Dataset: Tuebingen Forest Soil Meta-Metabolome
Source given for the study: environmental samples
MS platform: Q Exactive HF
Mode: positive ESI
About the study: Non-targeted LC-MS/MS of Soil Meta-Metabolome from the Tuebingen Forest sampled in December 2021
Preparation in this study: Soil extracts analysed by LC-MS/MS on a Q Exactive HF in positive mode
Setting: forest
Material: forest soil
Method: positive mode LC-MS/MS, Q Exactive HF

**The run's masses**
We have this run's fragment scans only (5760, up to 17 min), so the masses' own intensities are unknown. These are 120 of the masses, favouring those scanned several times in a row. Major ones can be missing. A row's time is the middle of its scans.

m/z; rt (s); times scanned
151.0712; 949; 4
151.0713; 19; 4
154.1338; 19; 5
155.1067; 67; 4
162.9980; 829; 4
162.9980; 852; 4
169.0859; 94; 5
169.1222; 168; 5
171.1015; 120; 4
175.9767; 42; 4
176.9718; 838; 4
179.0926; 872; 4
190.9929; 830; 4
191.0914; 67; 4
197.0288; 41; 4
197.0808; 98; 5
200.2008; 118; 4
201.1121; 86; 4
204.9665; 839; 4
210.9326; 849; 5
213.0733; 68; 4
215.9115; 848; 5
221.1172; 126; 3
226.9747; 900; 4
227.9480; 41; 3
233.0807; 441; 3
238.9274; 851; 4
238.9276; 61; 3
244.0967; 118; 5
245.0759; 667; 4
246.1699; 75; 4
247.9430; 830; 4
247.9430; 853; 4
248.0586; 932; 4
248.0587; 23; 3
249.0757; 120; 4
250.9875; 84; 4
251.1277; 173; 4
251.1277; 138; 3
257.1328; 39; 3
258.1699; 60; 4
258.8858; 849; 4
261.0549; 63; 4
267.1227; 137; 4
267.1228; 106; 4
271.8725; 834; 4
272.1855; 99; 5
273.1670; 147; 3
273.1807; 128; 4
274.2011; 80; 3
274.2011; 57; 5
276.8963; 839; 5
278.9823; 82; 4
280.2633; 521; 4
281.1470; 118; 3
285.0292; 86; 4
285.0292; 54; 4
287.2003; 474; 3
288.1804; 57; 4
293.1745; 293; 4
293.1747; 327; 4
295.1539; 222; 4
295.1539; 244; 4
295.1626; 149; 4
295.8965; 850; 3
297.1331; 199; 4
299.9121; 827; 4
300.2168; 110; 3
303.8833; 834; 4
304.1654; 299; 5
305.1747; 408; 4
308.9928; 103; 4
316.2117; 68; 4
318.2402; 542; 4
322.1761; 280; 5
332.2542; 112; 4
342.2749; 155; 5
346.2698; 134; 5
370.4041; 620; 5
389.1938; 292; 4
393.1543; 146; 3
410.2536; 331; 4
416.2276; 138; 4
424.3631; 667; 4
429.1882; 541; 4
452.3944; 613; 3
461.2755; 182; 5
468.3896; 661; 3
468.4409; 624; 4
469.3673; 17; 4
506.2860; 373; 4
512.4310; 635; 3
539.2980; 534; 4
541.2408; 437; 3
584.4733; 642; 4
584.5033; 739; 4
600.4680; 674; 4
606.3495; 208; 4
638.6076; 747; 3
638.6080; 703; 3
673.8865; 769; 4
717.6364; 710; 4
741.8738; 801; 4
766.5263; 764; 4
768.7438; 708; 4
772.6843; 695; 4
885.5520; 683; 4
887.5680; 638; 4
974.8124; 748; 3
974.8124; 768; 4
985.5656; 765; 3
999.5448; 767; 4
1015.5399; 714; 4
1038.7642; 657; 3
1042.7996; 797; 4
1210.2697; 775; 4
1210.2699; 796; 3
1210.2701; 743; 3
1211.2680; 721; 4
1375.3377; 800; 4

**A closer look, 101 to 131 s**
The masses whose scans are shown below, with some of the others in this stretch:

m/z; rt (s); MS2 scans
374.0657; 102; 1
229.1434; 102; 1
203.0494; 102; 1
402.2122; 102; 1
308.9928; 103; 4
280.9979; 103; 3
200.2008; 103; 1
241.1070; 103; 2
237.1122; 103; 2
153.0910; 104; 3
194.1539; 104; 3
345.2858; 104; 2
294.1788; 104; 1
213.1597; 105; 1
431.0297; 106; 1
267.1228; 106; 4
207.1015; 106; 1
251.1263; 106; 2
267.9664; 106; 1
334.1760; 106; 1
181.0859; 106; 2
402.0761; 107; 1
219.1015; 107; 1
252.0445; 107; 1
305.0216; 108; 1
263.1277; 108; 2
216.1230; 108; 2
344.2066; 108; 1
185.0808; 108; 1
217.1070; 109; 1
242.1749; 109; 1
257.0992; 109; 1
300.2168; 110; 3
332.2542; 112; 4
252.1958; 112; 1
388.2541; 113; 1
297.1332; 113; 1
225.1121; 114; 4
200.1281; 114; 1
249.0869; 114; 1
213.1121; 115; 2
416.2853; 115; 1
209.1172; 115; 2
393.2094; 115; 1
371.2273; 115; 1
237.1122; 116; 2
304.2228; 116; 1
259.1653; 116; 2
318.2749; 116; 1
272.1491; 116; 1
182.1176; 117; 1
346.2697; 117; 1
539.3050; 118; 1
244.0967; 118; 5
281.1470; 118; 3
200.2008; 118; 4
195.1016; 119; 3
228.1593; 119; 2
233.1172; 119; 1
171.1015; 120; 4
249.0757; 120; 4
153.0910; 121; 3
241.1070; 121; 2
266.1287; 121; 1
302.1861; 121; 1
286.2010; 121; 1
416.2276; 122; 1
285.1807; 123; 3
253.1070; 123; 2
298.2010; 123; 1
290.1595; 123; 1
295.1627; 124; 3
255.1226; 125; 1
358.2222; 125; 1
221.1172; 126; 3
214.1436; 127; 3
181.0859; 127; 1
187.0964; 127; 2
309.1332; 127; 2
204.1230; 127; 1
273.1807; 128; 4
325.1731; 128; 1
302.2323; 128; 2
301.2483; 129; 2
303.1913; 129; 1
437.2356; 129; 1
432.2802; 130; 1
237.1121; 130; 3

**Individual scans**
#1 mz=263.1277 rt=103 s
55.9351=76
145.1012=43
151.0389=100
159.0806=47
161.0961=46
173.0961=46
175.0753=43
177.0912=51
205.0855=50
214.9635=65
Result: Likely formula C15H18O4 ([M+H]+, ion C15H19O4+).
Annotated peaks: 151.0389 C8H7O3+ | 159.0806 C11H11O+ | 161.0961 C11H13O+ | 173.0961 C12H13O+ | 175.0753 C11H11O2+ | 177.0912 C11H13O2+ | 205.0855 C12H13O3+

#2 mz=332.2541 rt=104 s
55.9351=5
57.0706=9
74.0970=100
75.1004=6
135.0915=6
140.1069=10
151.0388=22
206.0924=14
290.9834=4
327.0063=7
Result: Low-mass fragments fit 140.1069 C8H14NO+, 74.0970 C4H12N+. Ranked ion formulas (unconfirmed): C16H34N3O4+ 0.40.

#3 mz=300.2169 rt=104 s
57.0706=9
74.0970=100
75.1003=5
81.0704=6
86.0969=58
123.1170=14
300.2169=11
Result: Composition C16H30NO4+; not identified further.
Annotated peaks: 57.0706 C4H9+ | 74.0970 C4H12N+ | 81.0704 C6H9+ | 86.0969 C5H12N+ | 123.1170 C9H15+ | 300.2169 C16H30NO4+ (precursor)

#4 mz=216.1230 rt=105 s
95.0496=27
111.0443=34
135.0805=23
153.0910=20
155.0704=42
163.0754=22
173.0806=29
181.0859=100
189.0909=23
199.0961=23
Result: Likely formula C10H14O4 ([M+NH4]+, ion C10H18NO4+).
Annotated peaks: 95.0496 C6H7O+ | 111.0443 C6H7O2+ | 153.0910 C9H13O2+ | 155.0704 C8H11O3+ | 163.0754 C10H11O2+ | 173.0806 C8H13O4+ | 181.0859 C10H13O3+ | 199.0961 C10H15O4+

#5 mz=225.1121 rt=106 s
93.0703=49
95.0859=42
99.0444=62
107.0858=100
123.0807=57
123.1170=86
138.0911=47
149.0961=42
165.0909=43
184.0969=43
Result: Composition C12H17O4+; not identified further.
Annotated peaks: 93.0703 C7H9+ | 95.0859 C7H11+ | 99.0444 C5H7O2+ | 107.0858 C8H11+ | 123.1170 C9H15+ | 165.0909 C10H13O2+

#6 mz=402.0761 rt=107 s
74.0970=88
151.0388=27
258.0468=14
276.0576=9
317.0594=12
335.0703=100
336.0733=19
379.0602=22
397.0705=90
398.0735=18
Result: Low-mass fragments fit 74.0970 C4H12N+.

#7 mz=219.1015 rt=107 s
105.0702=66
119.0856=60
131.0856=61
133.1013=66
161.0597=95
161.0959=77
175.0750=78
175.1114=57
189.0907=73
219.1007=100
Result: Composition C13H15O3+; not identified further.
Annotated peaks: 105.0702 C8H9+ | 119.0856 C9H11+ | 161.0597 C10H9O2+ | 161.0959 C11H13O+ | 175.0750 C11H11O2+ | 175.1114 C12H15O+ | 189.0907 C12H13O2+ | 219.1007 C13H15O3+ (precursor)

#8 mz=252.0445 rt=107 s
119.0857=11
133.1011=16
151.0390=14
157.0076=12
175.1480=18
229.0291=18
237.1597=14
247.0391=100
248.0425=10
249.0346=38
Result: Low-mass fragments fit 151.0390 C8H7O3+.

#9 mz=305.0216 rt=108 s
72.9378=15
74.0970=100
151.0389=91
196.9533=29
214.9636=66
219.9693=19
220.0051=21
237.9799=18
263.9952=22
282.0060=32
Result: Low-mass fragments fit 151.0389 C8H7O3+, 74.0970 C4H12N+.

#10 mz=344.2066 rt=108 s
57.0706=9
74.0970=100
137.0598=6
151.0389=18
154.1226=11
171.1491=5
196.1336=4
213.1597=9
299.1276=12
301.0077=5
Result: Ion formula probably C17H30NO6+.
Annotated peaks: 57.0706 C4H9+ | 137.0598 C8H9O2+ | 151.0389 C8H7O3+ | 154.1226 C9H16NO+ | 196.1336 C11H18NO2+

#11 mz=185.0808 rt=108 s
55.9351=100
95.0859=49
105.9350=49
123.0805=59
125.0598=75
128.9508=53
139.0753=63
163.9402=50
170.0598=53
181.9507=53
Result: Composition C9H13O4+; not identified further.

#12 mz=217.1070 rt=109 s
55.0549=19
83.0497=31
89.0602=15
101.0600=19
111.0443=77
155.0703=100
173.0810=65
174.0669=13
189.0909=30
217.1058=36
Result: [M+H]+ of C10H16O5; a weak lead is Lactone G (AA-DEG), O=C1CCCCC(=O)OCCOCCO1 or something close to it.
Annotated peaks: 55.0549 C4H7+ | 83.0497 C5H7O+ | 89.0602 C4H9O2+ | 101.0600 C5H9O2+ | 111.0443 C6H7O2+ | 155.0703 C8H11O3+ | 173.0810 C8H13O4+ | 217.1058 C10H17O5+ (precursor)
Ranked candidates for C10H16O5 [M+H]+: Lactone G (AA-DEG), O=C1CCCCC(=O)OCCOCCO1, p=29% | not listed, p=71%

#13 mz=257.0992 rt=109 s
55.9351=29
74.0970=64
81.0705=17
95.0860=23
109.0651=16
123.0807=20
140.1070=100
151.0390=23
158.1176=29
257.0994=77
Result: Low-mass fragments fit 95.0860 C7H11+, 81.0705 C6H9+.

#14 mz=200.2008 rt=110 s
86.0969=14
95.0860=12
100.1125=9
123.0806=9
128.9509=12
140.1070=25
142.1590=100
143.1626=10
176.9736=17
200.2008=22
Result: Likely formula C12H25NO ([M+H]+, ion C12H26NO+).
Annotated peaks: 86.0969 C5H12N+ | 95.0860 C7H11+ | 100.1125 C6H14N+ | 142.1590 C9H20N+ | 200.2008 C12H26NO+ (precursor)

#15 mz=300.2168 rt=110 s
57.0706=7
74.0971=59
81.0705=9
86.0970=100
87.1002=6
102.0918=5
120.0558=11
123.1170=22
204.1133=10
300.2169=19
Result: Composition C16H30NO4+; not identified further.
Annotated peaks: 57.0706 C4H9+ | 74.0971 C4H12N+ | 81.0705 C6H9+ | 86.0970 C5H12N+ | 102.0918 C5H12NO+ | 123.1170 C9H15+ | 300.2169 C16H30NO4+ (precursor)

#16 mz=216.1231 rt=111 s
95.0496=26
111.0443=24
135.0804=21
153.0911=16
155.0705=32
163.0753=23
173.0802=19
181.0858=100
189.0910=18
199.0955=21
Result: Likely formula C10H14O4 ([M+NH4]+, ion C10H18NO4+).
Annotated peaks: 95.0496 C6H7O+ | 111.0443 C6H7O2+ | 153.0911 C9H13O2+ | 155.0705 C8H11O3+ | 163.0753 C10H11O2+ | 173.0802 C8H13O4+ | 181.0858 C10H13O3+

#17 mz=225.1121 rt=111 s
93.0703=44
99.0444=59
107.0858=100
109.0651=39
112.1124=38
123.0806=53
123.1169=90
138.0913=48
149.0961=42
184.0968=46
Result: Likely formula C12H16O4 ([M+H]+, ion C12H17O4+).
Annotated peaks: 93.0703 C7H9+ | 99.0444 C5H7O2+ | 107.0858 C8H11+ | 109.0651 C7H9O+ | 123.1169 C9H15+

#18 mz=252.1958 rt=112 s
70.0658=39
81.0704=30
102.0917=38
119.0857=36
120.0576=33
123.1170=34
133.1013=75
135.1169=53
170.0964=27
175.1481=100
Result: Ion formula probably C15H26NO2+.
Annotated peaks: 70.0658 C4H8N+ | 81.0704 C6H9+ | 102.0917 C5H12NO+ | 119.0857 C9H11+ | 120.0576 C8H8O+• | 123.1170 C9H15+ | 135.1169 C10H15+ | 175.1481 C13H19+

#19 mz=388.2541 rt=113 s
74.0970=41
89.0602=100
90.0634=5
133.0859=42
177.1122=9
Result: Composition C16H38NO9+; not identified further. Class: Organooxygen compounds.
Annotated peaks: 89.0602 C4H9O2+ | 177.1122 C8H17O4+

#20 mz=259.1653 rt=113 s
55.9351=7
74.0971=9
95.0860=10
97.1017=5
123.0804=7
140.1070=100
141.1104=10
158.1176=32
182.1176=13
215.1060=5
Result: Composition C12H23N2O4+; not identified further.
Annotated peaks: 74.0971 C4H12N+ | 95.0860 C7H11+ | 97.1017 C7H13+ | 140.1070 C8H14NO+ | 158.1176 C8H16NO2+ | 182.1176 C10H16NO2+

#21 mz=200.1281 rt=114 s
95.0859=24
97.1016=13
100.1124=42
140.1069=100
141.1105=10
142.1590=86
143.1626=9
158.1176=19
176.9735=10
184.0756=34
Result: Neutral losses: C2H2O to 158.1176, C2H4O2 to 140.1069. Low-mass fragments fit 158.1176 C8H16NO2+, 140.1069 C8H14NO+, 100.1124 C6H14N+, 97.1016 C7H13+, 95.0859 C7H11+.

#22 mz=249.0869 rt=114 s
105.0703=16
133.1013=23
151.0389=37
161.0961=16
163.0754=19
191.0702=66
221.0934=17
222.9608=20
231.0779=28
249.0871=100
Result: Likely formula C12H12N2O4 ([M+H]+, ion C12H13N2O4+).
Annotated peaks: 105.0703 C8H9+ | 151.0389 C8H7O3+ | 161.0961 C11H13O+ | 163.0754 C10H11O2+ | 191.0702 C11H11O3+ | 221.0934 C11H13N2O3+ | 231.0779 C12H11N2O3+ | 249.0871 C12H13N2O4+ (precursor)
Ranked candidates for C12H12N2O4 [M+H]+: 4-Hydroxyphenobarbital, CCC1(c2ccc(O)cc2)C(=O)NC(=O)NC1=O, p=17% | COc1ccc(C=Cc2n[nH]c(=O)o2)c(OC)c1, p=5% | COc1ccc(OC)c(C=Cc2n[nH]c(=O)o2)c1, p=4% | COc1cc(C=Cc2n[nH]c(=O)o2)cc(OC)c1, p=4% | COc1ccc(C=Cc2n[nH]c(=O)o2)cc1OC, p=3% | not listed, p=67%

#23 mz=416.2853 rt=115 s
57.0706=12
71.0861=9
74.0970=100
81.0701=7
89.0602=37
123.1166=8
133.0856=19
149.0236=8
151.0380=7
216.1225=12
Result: Low-mass fragments fit 123.1166 C9H15+, 89.0602 C4H9O2+, 81.0701 C6H9+, 74.0970 C4H12N+, 71.0861 C5H11+.

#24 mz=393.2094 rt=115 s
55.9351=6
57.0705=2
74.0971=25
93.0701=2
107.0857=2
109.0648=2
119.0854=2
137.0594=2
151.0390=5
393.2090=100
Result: Composition C16H34NaO9+; not identified further. Another ion of the same compound would help confirm this.

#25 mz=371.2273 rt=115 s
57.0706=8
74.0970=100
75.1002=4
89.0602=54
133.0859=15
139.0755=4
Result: Composition C16H35O9+; not identified further. Some main peaks are unassigned, so the spectrum may be mixed.

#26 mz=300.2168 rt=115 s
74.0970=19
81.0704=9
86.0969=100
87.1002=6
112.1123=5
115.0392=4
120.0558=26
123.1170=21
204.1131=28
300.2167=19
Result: Composition C16H30NO4+; not identified further.
Annotated peaks: 74.0970 C4H12N+ | 81.0704 C6H9+ | 86.0969 C5H12N+ | 112.1123 C7H14N+ | 115.0392 C5H7O3+ | 123.1170 C9H15+ | 300.2167 C16H30NO4+ (precursor)

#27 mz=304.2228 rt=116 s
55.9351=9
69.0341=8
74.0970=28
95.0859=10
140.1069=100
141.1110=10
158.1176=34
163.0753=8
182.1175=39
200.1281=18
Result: Low-mass fragments fit 158.1176 C8H16NO2+, 140.1069 C8H14NO+, 95.0859 C7H11+, 74.0970 C4H12N+, 69.0341 C4H5O+. Ranked ion formulas (unconfirmed): C14H30N3O4+ 0.43.

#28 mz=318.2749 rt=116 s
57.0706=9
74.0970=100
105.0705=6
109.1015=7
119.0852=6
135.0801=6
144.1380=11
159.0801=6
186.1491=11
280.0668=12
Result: Low-mass fragments fit 109.1015 C8H13+, 105.0705 C8H9+, 74.0970 C4H12N+. Ranked ion formulas (unconfirmed): C16H36N3O3+ 0.29.

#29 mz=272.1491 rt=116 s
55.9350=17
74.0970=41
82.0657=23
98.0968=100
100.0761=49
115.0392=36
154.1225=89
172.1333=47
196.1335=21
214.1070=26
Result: Ion formula probably C13H22NO5+.
Annotated peaks: 74.0970 C4H12N+ | 82.0657 C5H8N+ | 98.0968 C6H12N+ | 100.0761 C5H10NO+ | 115.0392 C5H7O3+ | 154.1225 C9H16NO+ | 172.1333 C9H18NO2+ | 196.1335 C11H18NO2+ | 214.1070 C10H16NO4+
Ranked candidates for C13H21NO5 [M+H]+: CCC(=O)N1CCC(OC(=O)CCC(=O)O)C1CC, p=13% | not listed, p=87%

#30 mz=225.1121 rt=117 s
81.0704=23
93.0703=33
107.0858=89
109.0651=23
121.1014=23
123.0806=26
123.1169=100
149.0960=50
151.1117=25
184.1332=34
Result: Composition C12H17O4+; not identified further.
Annotated peaks: 81.0704 C6H9+ | 93.0703 C7H9+ | 107.0858 C8H11+ | 109.0651 C7H9O+ | 123.1169 C9H15+ | 151.1117 C10H15O+

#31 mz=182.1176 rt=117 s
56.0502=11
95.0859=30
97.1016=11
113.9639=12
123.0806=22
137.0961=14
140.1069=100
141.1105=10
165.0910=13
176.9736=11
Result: Likely formula C10H15NO2 ([M+H]+, ion C10H16NO2+).
Annotated peaks: 56.0502 C3H6N+ | 95.0859 C7H11+ | 97.1016 C7H13+ | 137.0961 C9H13O+ | 140.1069 C8H14NO+ | 165.0910 C10H13O2+

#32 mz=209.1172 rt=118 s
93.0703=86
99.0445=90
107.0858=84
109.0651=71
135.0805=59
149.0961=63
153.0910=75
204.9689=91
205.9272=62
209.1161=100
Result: Low-mass fragments fit 109.0651 C7H9O+, 107.0858 C8H11+, 99.0445 C5H7O2+, 93.0703 C7H9+.

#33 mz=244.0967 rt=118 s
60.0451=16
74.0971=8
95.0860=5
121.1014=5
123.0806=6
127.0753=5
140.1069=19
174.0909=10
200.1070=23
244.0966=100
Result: Ion formula probably C14H14NO3+.
Annotated peaks: 60.0451 C2H6NO+ | 174.0909 C11H12NO+ | 200.1070 C13H14NO+ | 244.0966 C14H14NO3+ (precursor)

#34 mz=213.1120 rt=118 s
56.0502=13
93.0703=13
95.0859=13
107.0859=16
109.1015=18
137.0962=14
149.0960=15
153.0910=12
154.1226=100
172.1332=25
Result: Ion formula probably C11H17O4+.

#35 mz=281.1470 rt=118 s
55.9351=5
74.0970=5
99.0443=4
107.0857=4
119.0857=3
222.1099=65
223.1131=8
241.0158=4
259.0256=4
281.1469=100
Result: Ion formula probably C12H22N2NaO4+. Class: Carboxylic acids and derivatives.
Annotated peaks: 74.0970 C4H12N+ | 99.0443 C5H7O2+ | 107.0857 C8H11+ | 119.0857 C9H11+ | 222.1099 C10H17NNaO3+ | 281.1469 C12H22N2NaO4+ (precursor)
Ranked candidates for C12H22N2O4 [M+Na]+: Lorbamate, CCCC(C)(COC(N)=O)COC(=O)NC1CC1, p=19% | not listed, p=81%

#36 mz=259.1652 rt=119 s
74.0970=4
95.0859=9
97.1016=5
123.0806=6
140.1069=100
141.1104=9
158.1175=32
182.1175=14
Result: Composition C12H23N2O4+; not identified further.
Annotated peaks: 74.0970 C4H12N+ | 95.0859 C7H11+ | 97.1016 C7H13+ | 140.1069 C8H14NO+ | 158.1175 C8H16NO2+ | 182.1175 C10H16NO2+

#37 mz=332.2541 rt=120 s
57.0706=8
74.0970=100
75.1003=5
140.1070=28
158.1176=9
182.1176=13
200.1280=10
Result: Ranked ion formulas (unconfirmed): C16H34N3O4+ 0.81. If right, neutral C16H33N3O4, [M+H]+. Under C16H34N3O4+: peaks explained: 200.1280 C10H18NO3+, 182.1176 C10H16NO2+, 158.1176 C8H16NO2+, 140.1070 C8H14NO+, 74.0970 C4H12N+, 57.0706 C4H9+.

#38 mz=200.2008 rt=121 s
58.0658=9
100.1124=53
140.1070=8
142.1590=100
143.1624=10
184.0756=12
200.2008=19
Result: Likely formula C12H25NO ([M+H]+, ion C12H26NO+).
Annotated peaks: 58.0658 C3H8N+ | 100.1124 C6H14N+ | 142.1590 C9H20N+ | 200.2008 C12H26NO+ (precursor)
Ranked candidates for C12H25NO [M+H]+: 4-(dibutylamino)butan-2-one, CCCCN(CCCC)CCC(C)=O, p=39% | not listed, p=61%

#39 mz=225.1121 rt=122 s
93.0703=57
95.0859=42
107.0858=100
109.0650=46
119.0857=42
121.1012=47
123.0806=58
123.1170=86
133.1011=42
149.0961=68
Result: Composition C12H17O4+; not identified further.
Annotated peaks: 93.0703 C7H9+ | 95.0859 C7H11+ | 107.0858 C8H11+ | 109.0650 C7H9O+ | 119.0857 C9H11+ | 123.1170 C9H15+

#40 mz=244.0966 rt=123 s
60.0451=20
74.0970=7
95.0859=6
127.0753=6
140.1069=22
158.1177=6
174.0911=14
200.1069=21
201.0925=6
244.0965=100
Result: Ion formula probably C14H14NO3+.
Annotated peaks: 60.0451 C2H6NO+ | 174.0911 C11H12NO+ | 200.1069 C13H14NO+ | 244.0965 C14H14NO3+ (precursor)

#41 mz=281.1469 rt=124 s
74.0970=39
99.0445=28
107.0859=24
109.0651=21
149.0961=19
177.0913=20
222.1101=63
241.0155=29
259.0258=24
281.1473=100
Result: Ion formula probably C12H22N2NaO4+. A better scan would help confirm this.
Annotated peaks: 74.0970 C4H12N+ | 99.0445 C5H7O2+ | 107.0859 C8H11+ | 109.0651 C7H9O+ | 177.0913 C11H13O2+ | 222.1101 C10H17NNaO3+ | 281.1473 C12H22N2NaO4+ (precursor)
Ranked candidates for C12H22N2O4 [M+Na]+: Lorbamate, CCCC(C)(COC(N)=O)COC(=O)NC1CC1, p=13% | not listed, p=87%

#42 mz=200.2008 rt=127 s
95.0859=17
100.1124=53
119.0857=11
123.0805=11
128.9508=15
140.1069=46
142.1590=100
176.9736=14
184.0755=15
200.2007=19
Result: Likely formula C12H25NO ([M+H]+, ion C12H26NO+).
Annotated peaks: 95.0859 C7H11+ | 100.1124 C6H14N+ | 142.1590 C9H20N+ | 200.2007 C12H26NO+ (precursor)

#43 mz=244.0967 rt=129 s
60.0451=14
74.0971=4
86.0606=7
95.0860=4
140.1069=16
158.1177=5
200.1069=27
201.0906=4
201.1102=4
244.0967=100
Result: Ion formula probably C14H14NO3+.
Annotated peaks: 60.0451 C2H6NO+ | 86.0606 C4H8NO+ | 200.1069 C13H14NO+ | 201.0906 C13H13O2+ | 244.0967 C14H14NO3+ (precursor)

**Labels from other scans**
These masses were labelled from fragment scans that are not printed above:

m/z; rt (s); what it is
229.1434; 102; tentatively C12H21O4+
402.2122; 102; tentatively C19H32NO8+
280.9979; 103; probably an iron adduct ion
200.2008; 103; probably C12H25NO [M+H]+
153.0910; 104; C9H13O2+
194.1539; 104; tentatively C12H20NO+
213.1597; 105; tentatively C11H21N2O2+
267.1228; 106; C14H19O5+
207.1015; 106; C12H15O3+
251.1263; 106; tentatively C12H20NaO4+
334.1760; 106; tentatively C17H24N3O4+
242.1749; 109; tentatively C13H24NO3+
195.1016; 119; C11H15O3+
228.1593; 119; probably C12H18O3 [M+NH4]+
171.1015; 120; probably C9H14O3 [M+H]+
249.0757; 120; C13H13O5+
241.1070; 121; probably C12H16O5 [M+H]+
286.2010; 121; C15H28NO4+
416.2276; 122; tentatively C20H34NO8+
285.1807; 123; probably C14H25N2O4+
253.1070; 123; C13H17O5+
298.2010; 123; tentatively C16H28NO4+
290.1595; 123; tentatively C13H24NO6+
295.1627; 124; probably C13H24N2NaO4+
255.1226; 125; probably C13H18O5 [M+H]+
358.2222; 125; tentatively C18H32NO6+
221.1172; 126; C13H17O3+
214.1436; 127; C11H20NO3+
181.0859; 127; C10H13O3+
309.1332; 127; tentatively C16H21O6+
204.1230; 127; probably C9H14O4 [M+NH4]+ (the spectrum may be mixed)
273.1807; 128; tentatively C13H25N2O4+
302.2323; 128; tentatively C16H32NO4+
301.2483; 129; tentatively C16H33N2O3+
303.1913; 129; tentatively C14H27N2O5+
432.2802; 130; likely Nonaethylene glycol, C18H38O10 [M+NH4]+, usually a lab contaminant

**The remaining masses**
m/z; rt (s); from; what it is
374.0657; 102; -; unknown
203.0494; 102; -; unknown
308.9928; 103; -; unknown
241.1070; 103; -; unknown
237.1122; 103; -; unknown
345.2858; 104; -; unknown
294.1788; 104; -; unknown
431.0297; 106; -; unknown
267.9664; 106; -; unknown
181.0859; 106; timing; probably [M+H-H2O]+ of the molecule that gives 216.1230 (C10H14O4)
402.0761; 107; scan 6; unknown
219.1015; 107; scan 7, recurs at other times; C13H15O3+ (perhaps background, or a peak's tail)
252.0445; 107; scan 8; unknown
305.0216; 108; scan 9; unknown
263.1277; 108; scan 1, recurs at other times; probably C15H18O4 [M+H]+ (perhaps background, or a peak's tail)
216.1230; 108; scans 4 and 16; probably C10H14O4 [M+NH4]+
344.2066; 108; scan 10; tentatively C17H30NO6+
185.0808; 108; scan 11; probably C9H13O4+
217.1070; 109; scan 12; tentatively Lactone G (AA-DEG) or an isomer, C10H16O5 [M+H]+, usually a lab contaminant
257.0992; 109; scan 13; unknown
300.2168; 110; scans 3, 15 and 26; C16H30NO4+
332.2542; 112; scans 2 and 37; unknown
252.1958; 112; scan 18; tentatively C15H26NO2+
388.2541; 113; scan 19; C16H38NO9+
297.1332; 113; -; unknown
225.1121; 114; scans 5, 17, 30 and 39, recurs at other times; probably C12H16O4 [M+H]+ (perhaps background, or a peak's tail)
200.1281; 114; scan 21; unknown
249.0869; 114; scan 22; probably C12H12N2O4 [M+H]+
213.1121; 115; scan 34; tentatively C11H17O4+
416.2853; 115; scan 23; unknown
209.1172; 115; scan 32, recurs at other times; unknown (perhaps background, or a peak's tail)
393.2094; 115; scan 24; probably C16H34NaO9+
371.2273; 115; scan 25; probably C16H35O9+ (the spectrum may be mixed)
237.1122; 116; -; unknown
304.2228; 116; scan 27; unknown
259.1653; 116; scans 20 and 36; C12H23N2O4+
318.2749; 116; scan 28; unknown
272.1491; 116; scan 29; tentatively C13H22NO5+
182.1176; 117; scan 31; probably C10H15NO2 [M+H]+
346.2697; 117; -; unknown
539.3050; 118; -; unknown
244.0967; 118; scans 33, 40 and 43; tentatively C14H14NO3+
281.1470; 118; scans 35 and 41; tentatively C12H22N2NaO4+
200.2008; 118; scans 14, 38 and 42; probably C12H25NO [M+H]+
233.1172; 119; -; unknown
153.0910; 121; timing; probably [M+H-H2O]+ of the molecule that gives 171.1015 (C9H14O3)
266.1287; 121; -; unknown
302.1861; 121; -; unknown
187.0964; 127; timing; probably [M+H]+ of the molecule that gives 204.1230 (C9H14O4)
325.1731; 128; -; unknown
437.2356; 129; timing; probably [M+Na]+ of the molecule that gives 432.2802 (likely Nonaethylene glycol), usually a lab contaminant
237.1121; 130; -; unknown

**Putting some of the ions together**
- At 108 s, 2 masses probably come from one molecule, C10H14O4: 216.1230 [M+NH4]+ and 181.0859 [M+H-H2O]+.
- At 120 s, 2 masses probably come from one molecule, C9H14O3: 171.1015 [M+H]+ and 153.0910 [M+H-H2O]+.
- At 127 s, 2 masses probably come from one molecule, C9H14O4: 204.1230 [M+NH4]+ and 187.0964 [M+H]+.
- At 130 s, 2 masses probably come from one molecule, likely Nonaethylene glycol (C18H38O10), usually a lab contaminant: 432.2802 [M+NH4]+ and 437.2356 [M+Na]+.